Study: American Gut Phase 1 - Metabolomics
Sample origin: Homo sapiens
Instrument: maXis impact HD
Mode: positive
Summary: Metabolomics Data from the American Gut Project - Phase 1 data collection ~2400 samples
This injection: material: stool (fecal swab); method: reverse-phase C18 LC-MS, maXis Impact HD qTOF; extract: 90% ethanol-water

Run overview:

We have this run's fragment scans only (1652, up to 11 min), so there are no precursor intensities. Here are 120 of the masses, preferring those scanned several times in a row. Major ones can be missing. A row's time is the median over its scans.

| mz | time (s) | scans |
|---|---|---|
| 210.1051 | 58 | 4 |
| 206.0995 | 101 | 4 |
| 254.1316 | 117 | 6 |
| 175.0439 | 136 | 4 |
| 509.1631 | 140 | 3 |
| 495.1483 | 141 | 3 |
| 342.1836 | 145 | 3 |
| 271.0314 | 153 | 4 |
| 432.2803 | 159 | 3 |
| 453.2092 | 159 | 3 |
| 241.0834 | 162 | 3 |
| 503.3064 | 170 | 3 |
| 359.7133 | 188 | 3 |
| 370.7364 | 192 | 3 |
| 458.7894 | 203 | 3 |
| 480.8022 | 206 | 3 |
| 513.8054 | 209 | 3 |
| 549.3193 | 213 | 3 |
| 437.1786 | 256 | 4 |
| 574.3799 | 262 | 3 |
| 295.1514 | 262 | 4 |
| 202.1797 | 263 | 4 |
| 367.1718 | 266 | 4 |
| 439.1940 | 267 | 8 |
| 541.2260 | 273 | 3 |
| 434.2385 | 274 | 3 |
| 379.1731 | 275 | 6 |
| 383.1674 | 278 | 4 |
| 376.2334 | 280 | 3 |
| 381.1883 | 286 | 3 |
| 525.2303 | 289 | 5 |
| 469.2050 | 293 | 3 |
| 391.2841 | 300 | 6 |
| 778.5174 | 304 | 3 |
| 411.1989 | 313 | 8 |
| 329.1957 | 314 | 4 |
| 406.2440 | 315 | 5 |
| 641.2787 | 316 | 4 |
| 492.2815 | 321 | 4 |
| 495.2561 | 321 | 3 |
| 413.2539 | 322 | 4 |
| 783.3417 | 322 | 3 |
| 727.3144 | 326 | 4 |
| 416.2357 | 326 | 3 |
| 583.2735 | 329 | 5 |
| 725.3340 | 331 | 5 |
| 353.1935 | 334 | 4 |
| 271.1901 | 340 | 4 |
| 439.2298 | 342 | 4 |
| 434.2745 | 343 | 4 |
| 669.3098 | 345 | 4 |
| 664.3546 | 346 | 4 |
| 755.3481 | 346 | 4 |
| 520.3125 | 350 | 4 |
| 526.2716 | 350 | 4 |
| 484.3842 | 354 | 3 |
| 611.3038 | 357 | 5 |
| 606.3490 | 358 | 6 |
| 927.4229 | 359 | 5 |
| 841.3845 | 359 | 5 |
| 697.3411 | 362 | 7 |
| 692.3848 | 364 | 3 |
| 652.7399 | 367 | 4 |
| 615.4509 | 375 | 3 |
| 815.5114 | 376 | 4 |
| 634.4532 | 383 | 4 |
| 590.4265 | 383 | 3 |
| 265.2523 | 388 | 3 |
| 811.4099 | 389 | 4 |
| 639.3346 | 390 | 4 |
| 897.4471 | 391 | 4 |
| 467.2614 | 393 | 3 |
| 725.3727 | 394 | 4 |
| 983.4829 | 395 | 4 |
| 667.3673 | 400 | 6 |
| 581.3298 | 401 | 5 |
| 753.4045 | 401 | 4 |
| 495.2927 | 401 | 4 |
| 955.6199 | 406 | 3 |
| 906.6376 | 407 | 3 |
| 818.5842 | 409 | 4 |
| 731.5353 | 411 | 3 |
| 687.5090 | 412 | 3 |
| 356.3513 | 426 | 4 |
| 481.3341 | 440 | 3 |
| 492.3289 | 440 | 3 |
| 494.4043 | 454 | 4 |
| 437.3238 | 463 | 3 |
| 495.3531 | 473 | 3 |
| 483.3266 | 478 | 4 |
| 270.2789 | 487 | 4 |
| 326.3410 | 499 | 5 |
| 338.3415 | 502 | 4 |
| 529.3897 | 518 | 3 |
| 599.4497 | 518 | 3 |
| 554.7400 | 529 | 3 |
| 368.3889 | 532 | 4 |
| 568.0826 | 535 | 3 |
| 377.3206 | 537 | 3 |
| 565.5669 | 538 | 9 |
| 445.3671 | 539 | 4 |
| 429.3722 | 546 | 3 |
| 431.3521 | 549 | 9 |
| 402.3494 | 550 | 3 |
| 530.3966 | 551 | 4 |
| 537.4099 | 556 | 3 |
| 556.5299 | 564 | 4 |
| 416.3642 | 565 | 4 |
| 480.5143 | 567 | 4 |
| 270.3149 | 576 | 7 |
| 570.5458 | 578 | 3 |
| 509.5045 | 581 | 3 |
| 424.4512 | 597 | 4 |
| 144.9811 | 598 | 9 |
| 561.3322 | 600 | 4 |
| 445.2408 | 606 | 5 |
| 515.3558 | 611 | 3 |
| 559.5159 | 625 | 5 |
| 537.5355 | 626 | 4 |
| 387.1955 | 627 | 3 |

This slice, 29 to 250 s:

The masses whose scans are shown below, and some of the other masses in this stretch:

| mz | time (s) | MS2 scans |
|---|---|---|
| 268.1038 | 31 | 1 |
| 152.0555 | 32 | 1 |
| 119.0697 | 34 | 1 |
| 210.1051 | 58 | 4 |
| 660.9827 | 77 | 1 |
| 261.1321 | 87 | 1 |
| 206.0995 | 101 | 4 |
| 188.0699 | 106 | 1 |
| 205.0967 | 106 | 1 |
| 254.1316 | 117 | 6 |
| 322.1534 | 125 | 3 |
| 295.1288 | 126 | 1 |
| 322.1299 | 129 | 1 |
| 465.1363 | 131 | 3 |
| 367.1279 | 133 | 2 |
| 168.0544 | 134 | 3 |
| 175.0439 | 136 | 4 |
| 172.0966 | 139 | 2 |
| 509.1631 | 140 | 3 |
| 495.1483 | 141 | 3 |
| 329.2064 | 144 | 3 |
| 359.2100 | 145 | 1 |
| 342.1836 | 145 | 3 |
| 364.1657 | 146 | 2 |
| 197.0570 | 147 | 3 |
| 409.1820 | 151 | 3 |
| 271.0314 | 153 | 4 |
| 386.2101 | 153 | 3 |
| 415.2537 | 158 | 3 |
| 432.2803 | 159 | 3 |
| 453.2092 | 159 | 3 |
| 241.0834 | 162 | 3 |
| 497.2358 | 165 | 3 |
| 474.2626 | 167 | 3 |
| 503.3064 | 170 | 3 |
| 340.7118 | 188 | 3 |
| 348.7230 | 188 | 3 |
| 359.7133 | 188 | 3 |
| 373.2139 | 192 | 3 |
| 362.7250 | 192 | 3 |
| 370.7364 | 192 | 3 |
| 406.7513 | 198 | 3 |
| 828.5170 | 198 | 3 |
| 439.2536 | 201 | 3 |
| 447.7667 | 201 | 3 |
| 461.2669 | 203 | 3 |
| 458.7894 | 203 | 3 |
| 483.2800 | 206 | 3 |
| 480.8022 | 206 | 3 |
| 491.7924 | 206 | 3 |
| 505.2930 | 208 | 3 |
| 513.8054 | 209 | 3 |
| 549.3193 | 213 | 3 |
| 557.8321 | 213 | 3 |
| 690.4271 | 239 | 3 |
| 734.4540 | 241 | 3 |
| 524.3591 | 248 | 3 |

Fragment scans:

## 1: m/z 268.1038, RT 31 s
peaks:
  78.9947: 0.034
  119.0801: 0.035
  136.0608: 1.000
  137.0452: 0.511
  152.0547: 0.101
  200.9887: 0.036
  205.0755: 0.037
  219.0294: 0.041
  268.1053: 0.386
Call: Likely Adenosine, Nc1ncnc2c1ncn2C1OC(CO)C(O)C1O (C10H13N5O4, [M+H]+). Estimated probability 0.89.
Ranked candidates for C10H13N5O4 [M+H]+:
Adenosine, Nc1ncnc2c1ncn2C1OC(CO)C(O)C1O 89%
none of these 11%
Peak assignments:
m/z 137.0452 C5H5N4O+
m/z 268.1053 precursor

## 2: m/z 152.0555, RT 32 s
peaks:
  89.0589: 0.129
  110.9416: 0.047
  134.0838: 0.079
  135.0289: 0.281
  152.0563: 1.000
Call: The ion is C4H10NO5+. Estimated probability 1.00.
Peak assignments:
m/z 135.0289 C4H7O5+
m/z 152.0563 precursor

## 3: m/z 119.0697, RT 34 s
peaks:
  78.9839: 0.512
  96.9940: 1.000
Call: Ion formula probably C5H11O3+. This scan alone may not settle the call.

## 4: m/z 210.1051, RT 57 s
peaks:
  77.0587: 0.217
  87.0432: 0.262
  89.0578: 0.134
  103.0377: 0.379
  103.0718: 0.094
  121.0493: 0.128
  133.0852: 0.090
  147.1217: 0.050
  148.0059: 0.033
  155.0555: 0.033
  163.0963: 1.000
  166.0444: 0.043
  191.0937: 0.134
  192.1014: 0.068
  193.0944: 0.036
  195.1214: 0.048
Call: Formula: undetermined. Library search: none.

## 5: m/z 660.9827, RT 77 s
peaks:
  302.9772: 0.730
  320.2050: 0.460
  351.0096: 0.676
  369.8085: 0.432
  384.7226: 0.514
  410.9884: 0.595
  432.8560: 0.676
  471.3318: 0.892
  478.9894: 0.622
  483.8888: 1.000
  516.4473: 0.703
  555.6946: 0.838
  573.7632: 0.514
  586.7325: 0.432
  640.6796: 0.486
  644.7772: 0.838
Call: Likely inorganic or metal-containing ion. Estimated probability 0.65.

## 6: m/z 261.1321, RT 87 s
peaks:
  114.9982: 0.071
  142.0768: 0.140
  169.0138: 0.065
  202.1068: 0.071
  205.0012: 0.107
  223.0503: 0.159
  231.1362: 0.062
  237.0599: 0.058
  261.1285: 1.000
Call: Ion formula probably C10H22NaO6+. Another ion of the same compound would help confirm this.

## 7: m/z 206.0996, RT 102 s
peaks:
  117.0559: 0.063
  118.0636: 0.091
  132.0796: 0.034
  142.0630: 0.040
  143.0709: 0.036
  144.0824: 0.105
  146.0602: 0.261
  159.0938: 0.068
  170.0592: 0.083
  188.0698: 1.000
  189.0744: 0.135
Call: [M+H]+ of C11H12N2O2; best candidate, uncertain: Tryptophan, NC(Cc1c[nH]c2ccccc12)C(=O)O. What was isolated is the M+1 isotope of that ion. Estimated probability 0.66.

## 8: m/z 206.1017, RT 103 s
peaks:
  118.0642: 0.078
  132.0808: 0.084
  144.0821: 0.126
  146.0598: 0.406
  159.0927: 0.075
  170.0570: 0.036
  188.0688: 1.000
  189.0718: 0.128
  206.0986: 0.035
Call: Ion formula probably C11H13N2O2+. What was isolated is the M+1 isotope of that ion.

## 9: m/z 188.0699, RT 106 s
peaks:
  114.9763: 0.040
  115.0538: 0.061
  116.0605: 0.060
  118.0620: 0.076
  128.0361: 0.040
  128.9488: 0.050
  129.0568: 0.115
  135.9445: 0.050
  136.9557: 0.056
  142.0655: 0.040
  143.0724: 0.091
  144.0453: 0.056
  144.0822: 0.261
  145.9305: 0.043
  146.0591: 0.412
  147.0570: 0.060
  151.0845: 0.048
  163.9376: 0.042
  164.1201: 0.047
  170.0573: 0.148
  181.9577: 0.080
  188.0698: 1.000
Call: The ion is C11H10NO2+.

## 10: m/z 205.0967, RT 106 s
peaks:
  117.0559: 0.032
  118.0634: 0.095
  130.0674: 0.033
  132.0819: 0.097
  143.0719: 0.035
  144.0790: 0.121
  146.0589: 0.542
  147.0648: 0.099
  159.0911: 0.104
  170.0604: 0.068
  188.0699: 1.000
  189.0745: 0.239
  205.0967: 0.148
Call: [M+H]+, C11H12N2O2, NC(Cc1c[nH]c2ccccc12)C(=O)O, Tryptophan [level 2] The isomer O=C(O)CNCc1c[nH]c2ccccc12 fits about as well.
Peak assignments:
m/z 146.0589 C9H8NO+
m/z 159.0911 C10H11N2+
m/z 170.0604 C11H8NO+
m/z 188.0699 C11H10NO2+
m/z 205.0967 precursor

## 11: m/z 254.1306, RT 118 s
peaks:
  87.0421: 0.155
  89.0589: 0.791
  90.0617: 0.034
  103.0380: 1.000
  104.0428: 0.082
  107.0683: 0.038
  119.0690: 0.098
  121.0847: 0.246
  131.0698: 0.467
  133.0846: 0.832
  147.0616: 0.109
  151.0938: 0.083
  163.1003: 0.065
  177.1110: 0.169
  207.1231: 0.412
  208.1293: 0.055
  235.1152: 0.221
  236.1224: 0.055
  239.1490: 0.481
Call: Formula: undetermined. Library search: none.

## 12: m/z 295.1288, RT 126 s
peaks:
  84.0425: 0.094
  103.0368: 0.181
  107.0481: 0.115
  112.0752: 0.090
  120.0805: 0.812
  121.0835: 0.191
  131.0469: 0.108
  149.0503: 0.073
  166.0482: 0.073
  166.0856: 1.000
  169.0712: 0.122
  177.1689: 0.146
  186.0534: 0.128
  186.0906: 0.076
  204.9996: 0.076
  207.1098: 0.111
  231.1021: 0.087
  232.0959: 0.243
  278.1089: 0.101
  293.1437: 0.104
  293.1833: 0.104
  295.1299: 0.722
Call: Likely Glutamylphenylalanine, NC(CCC(=O)NC(Cc1ccccc1)C(=O)O)C(=O)O (C14H18N2O5, [M+H]+). Estimated probability 0.84.
Ranked candidates for C14H18N2O5 [M+H]+:
Glutamylphenylalanine, NC(CCC(=O)NC(Cc1ccccc1)C(=O)O)C(=O)O 84%
none of these 16%
Peak assignments:
m/z 107.0481 C7H7O+
m/z 112.0752 C6H10NO+
m/z 120.0805 C8H10N+ phenylalanine immonium
m/z 166.0856 C9H12NO2+ (*NC(Cc1ccccc1)C(=O)O)
m/z 186.0906 C12H12NO+
m/z 232.0959 C13H14NO3+
m/z 295.1299 precursor

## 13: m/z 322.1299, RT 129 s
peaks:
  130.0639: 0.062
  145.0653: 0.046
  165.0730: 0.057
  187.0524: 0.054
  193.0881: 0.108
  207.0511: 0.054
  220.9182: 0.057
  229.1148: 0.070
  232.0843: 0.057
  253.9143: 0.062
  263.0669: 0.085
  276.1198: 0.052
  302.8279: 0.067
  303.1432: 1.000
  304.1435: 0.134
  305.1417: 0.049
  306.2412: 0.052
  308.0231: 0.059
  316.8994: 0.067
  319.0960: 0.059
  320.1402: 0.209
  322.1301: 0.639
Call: Ion formula probably C17H16N5O2+. This scan alone may not settle the call.

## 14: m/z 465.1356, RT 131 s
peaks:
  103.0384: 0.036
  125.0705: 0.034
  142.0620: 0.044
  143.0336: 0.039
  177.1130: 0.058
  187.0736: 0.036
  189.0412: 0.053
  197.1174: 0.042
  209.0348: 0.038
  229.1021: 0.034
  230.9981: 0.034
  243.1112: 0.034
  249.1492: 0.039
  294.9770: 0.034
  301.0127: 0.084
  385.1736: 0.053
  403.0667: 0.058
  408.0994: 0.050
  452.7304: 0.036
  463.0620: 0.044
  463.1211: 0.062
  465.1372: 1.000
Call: Ion formula probably C20H26NaO11+. This scan alone may not settle the call.

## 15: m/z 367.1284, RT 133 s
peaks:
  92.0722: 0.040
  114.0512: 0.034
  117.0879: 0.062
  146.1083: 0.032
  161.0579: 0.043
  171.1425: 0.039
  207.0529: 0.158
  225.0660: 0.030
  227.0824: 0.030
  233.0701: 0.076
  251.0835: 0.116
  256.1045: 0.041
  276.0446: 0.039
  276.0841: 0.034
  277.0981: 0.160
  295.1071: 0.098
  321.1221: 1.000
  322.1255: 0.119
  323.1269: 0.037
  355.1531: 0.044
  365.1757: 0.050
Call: Ion formula probably C20H19N2O5+. This scan alone may not settle the call. Estimated probability 0.80.
Peak assignments:
m/z 207.0529 C10H9NO4+•
m/z 233.0701 C15H9N2O+
m/z 277.0981 C17H13N2O2+
m/z 295.1071 C17H15N2O3+
m/z 321.1221 C19H17N2O3+

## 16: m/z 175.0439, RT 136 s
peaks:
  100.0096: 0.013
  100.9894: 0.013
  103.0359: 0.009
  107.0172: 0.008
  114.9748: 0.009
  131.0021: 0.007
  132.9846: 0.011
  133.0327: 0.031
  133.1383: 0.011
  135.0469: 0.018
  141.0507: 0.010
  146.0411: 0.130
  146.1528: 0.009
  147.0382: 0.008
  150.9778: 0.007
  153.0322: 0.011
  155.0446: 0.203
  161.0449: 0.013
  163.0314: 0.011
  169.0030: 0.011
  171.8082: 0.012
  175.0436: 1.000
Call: Precursor loses C2H2O to 133.0327. Formula: undetermined. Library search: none.

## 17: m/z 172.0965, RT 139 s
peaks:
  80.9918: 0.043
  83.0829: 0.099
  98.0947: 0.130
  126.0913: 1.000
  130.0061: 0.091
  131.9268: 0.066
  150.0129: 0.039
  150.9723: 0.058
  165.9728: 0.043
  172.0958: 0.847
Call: Ion C8H14NO3+, likely [M+H]+ of C8H13NO3; structure open. This scan alone may not settle the call. Estimated probability 0.90.
Peak assignments:
m/z 126.0913 C7H12NO+
m/z 172.0958 precursor

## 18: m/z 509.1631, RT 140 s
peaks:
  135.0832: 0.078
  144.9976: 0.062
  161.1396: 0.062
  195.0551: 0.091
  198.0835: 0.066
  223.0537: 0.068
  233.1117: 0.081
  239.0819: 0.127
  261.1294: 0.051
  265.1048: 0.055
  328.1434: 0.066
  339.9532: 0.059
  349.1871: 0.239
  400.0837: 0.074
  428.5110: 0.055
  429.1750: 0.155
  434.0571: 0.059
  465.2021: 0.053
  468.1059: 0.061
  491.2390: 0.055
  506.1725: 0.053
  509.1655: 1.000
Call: By mass alone: 161.1396 C6H17N4O+. Formula: undetermined. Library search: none.

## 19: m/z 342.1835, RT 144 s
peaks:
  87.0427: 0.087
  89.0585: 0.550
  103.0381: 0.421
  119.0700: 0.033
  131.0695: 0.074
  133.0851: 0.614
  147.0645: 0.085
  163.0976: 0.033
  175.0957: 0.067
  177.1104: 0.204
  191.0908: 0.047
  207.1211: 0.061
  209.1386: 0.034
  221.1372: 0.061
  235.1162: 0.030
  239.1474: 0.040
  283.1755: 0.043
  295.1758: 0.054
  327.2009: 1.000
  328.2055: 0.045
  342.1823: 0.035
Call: Reads as magnesium adduct ion (MgC18H28N3S+). Estimated probability 0.64.

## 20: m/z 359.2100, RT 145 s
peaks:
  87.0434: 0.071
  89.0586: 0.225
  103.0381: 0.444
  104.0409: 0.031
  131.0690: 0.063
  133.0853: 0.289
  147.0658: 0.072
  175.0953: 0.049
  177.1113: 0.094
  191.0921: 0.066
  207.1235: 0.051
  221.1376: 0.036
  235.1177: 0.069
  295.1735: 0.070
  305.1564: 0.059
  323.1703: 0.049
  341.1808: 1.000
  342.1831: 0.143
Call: Reads as magnesium adduct ion (MgC17H35O4S+). Estimated probability 0.81.

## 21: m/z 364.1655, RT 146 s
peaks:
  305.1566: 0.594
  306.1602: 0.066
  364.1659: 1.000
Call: Ion formula probably C21H22N3O3+. This scan alone may not settle the call.

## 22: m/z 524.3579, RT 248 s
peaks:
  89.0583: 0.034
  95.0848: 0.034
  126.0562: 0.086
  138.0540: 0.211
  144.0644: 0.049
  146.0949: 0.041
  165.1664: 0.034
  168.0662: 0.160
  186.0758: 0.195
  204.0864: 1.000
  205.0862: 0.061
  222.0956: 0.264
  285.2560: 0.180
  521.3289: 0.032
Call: Ion C29H50NO7+, likely [M+H]+ of C29H49NO7; structure open. Estimated probability 0.90.
Ranked candidates for C29H49NO7 [M+H]+:
CC(=O)NC1C(OC(C)C2CCC3C4CCC5CC(O)CCC5(C)C4CCC23C)OC(CO)C(O)C1O (in silico) 8%
CC(=O)NC1C(OC2CCC3(C)C(CCC4C3CCC3(C)C(C(C)O)CCC43)C2)OC(CO)C(O)C1O (in silico) 8%
none of these 84%
Peak assignments:
m/z 138.0540 C7H8NO2+
m/z 144.0644 C6H10NO3+
m/z 168.0662 C8H10NO3+
m/z 186.0758 C8H12NO4+
m/z 204.0864 C8H14NO5+
m/z 205.0862 C12H13O3+
m/z 222.0956 C8H16NO6+
m/z 285.2560 C21H33+

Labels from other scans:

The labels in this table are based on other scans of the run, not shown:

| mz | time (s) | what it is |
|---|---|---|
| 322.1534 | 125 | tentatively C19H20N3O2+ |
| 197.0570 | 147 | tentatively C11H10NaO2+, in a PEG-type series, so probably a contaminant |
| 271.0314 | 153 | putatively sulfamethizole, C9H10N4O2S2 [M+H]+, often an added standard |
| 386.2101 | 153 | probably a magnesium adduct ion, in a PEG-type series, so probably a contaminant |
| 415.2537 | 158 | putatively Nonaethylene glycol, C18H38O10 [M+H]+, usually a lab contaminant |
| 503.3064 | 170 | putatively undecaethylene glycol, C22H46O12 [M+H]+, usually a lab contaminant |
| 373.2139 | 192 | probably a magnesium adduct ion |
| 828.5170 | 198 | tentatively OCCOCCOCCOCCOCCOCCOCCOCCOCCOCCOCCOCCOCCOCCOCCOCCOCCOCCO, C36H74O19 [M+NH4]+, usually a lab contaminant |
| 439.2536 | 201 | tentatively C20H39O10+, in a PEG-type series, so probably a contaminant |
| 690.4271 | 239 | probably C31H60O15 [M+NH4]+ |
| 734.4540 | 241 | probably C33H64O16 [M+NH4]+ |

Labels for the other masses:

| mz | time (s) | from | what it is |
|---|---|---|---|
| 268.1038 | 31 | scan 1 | likely Adenosine, C10H13N5O4 [M+H]+ |
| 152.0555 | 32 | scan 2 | C4H10NO5+ |
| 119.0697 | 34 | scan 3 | tentatively C5H11O3+ |
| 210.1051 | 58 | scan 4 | no label |
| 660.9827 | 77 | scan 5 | probably an inorganic or metal-containing ion |
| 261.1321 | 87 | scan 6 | tentatively C10H22NaO6+ |
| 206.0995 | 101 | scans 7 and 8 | perhaps an isotope peak of C11H13N2O2+ |
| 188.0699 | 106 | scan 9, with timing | probably [M+H-NH3]+ of the molecule that gives 205.0967 (putatively Tryptophan or an isomer) |
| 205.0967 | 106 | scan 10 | putatively Tryptophan or an isomer, C11H12N2O2 [M+H]+ |
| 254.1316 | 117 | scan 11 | no label |
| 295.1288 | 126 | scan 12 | likely Glutamylphenylalanine, C14H18N2O5 [M+H]+ |
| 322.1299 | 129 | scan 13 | tentatively C17H16N5O2+ |
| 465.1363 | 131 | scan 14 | tentatively C20H26NaO11+ |
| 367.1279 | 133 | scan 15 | tentatively C20H19N2O5+ |
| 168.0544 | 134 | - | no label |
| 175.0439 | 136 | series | probably an ethoxylated polymer, in a series 44.026 Da apart in neutral mass |
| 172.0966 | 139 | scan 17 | probably C8H13NO3 [M+H]+ |
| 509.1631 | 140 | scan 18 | no label |
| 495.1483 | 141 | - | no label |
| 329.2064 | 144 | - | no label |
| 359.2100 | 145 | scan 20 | probably a magnesium adduct ion |
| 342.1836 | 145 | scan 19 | probably a magnesium adduct ion, in a PEG-type series, so probably a contaminant |
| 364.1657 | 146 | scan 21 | tentatively C21H22N3O3+ |
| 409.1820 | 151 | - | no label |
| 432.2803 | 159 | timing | probably [M+NH4]+ of the molecule that gives 415.2537 (putatively Nonaethylene glycol), usually a lab contaminant |
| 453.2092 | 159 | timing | probably [M+K]+ of the molecule that gives 415.2537 (putatively Nonaethylene glycol), usually a lab contaminant |
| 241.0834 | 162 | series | probably an ethoxylated polymer, in a series 44.026 Da apart in neutral mass |
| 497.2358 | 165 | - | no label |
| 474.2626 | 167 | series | probably an ethoxylated polymer, in a series 44.026 Da apart in neutral mass |
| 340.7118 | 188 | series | probably an ethoxylated polymer, in a series 44.026 Da apart in neutral mass |
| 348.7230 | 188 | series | probably an ethoxylated polymer, in a series 44.026 Da apart in neutral mass |
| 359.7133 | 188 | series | probably an ethoxylated polymer, in a series 44.026 Da apart in neutral mass |
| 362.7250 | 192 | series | probably an ethoxylated polymer, in a series 44.026 Da apart in neutral mass |
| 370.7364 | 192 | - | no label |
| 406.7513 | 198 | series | probably an ethoxylated polymer, in a series 44.026 Da apart in neutral mass |
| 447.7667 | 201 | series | probably an ethoxylated polymer, in a series 44.026 Da apart in neutral mass |
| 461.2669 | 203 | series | probably an ethoxylated polymer, in a series 44.026 Da apart in neutral mass |
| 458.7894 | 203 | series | probably an ethoxylated polymer, in a series 44.026 Da apart in neutral mass |
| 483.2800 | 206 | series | probably an ethoxylated polymer, in a series 44.026 Da apart in neutral mass |
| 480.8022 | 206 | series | probably an ethoxylated polymer, in a series 44.026 Da apart in neutral mass |
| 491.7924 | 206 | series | probably an ethoxylated polymer, in a series 44.026 Da apart in neutral mass |
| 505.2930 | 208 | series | probably an ethoxylated polymer, in a series 44.026 Da apart in neutral mass |
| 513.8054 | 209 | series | probably an ethoxylated polymer, in a series 44.026 Da apart in neutral mass |
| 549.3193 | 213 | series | probably an ethoxylated polymer, in a series 44.026 Da apart in neutral mass |
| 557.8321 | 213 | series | probably an ethoxylated polymer, in a series 44.026 Da apart in neutral mass |
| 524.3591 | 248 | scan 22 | probably C29H49NO7 [M+H]+ |

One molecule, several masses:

- At 106 s, 2 masses probably come from one molecule, putatively Tryptophan or an isomer (C11H12N2O2): 205.0967 [M+H]+ and 188.0699 [M+H-NH3]+.
- At 158 s, 3 masses probably come from one molecule, putatively Nonaethylene glycol (C18H38O10), usually a lab contaminant: 415.2537 [M+H]+, 432.2803 [M+NH4]+ and 453.2092 [M+K]+.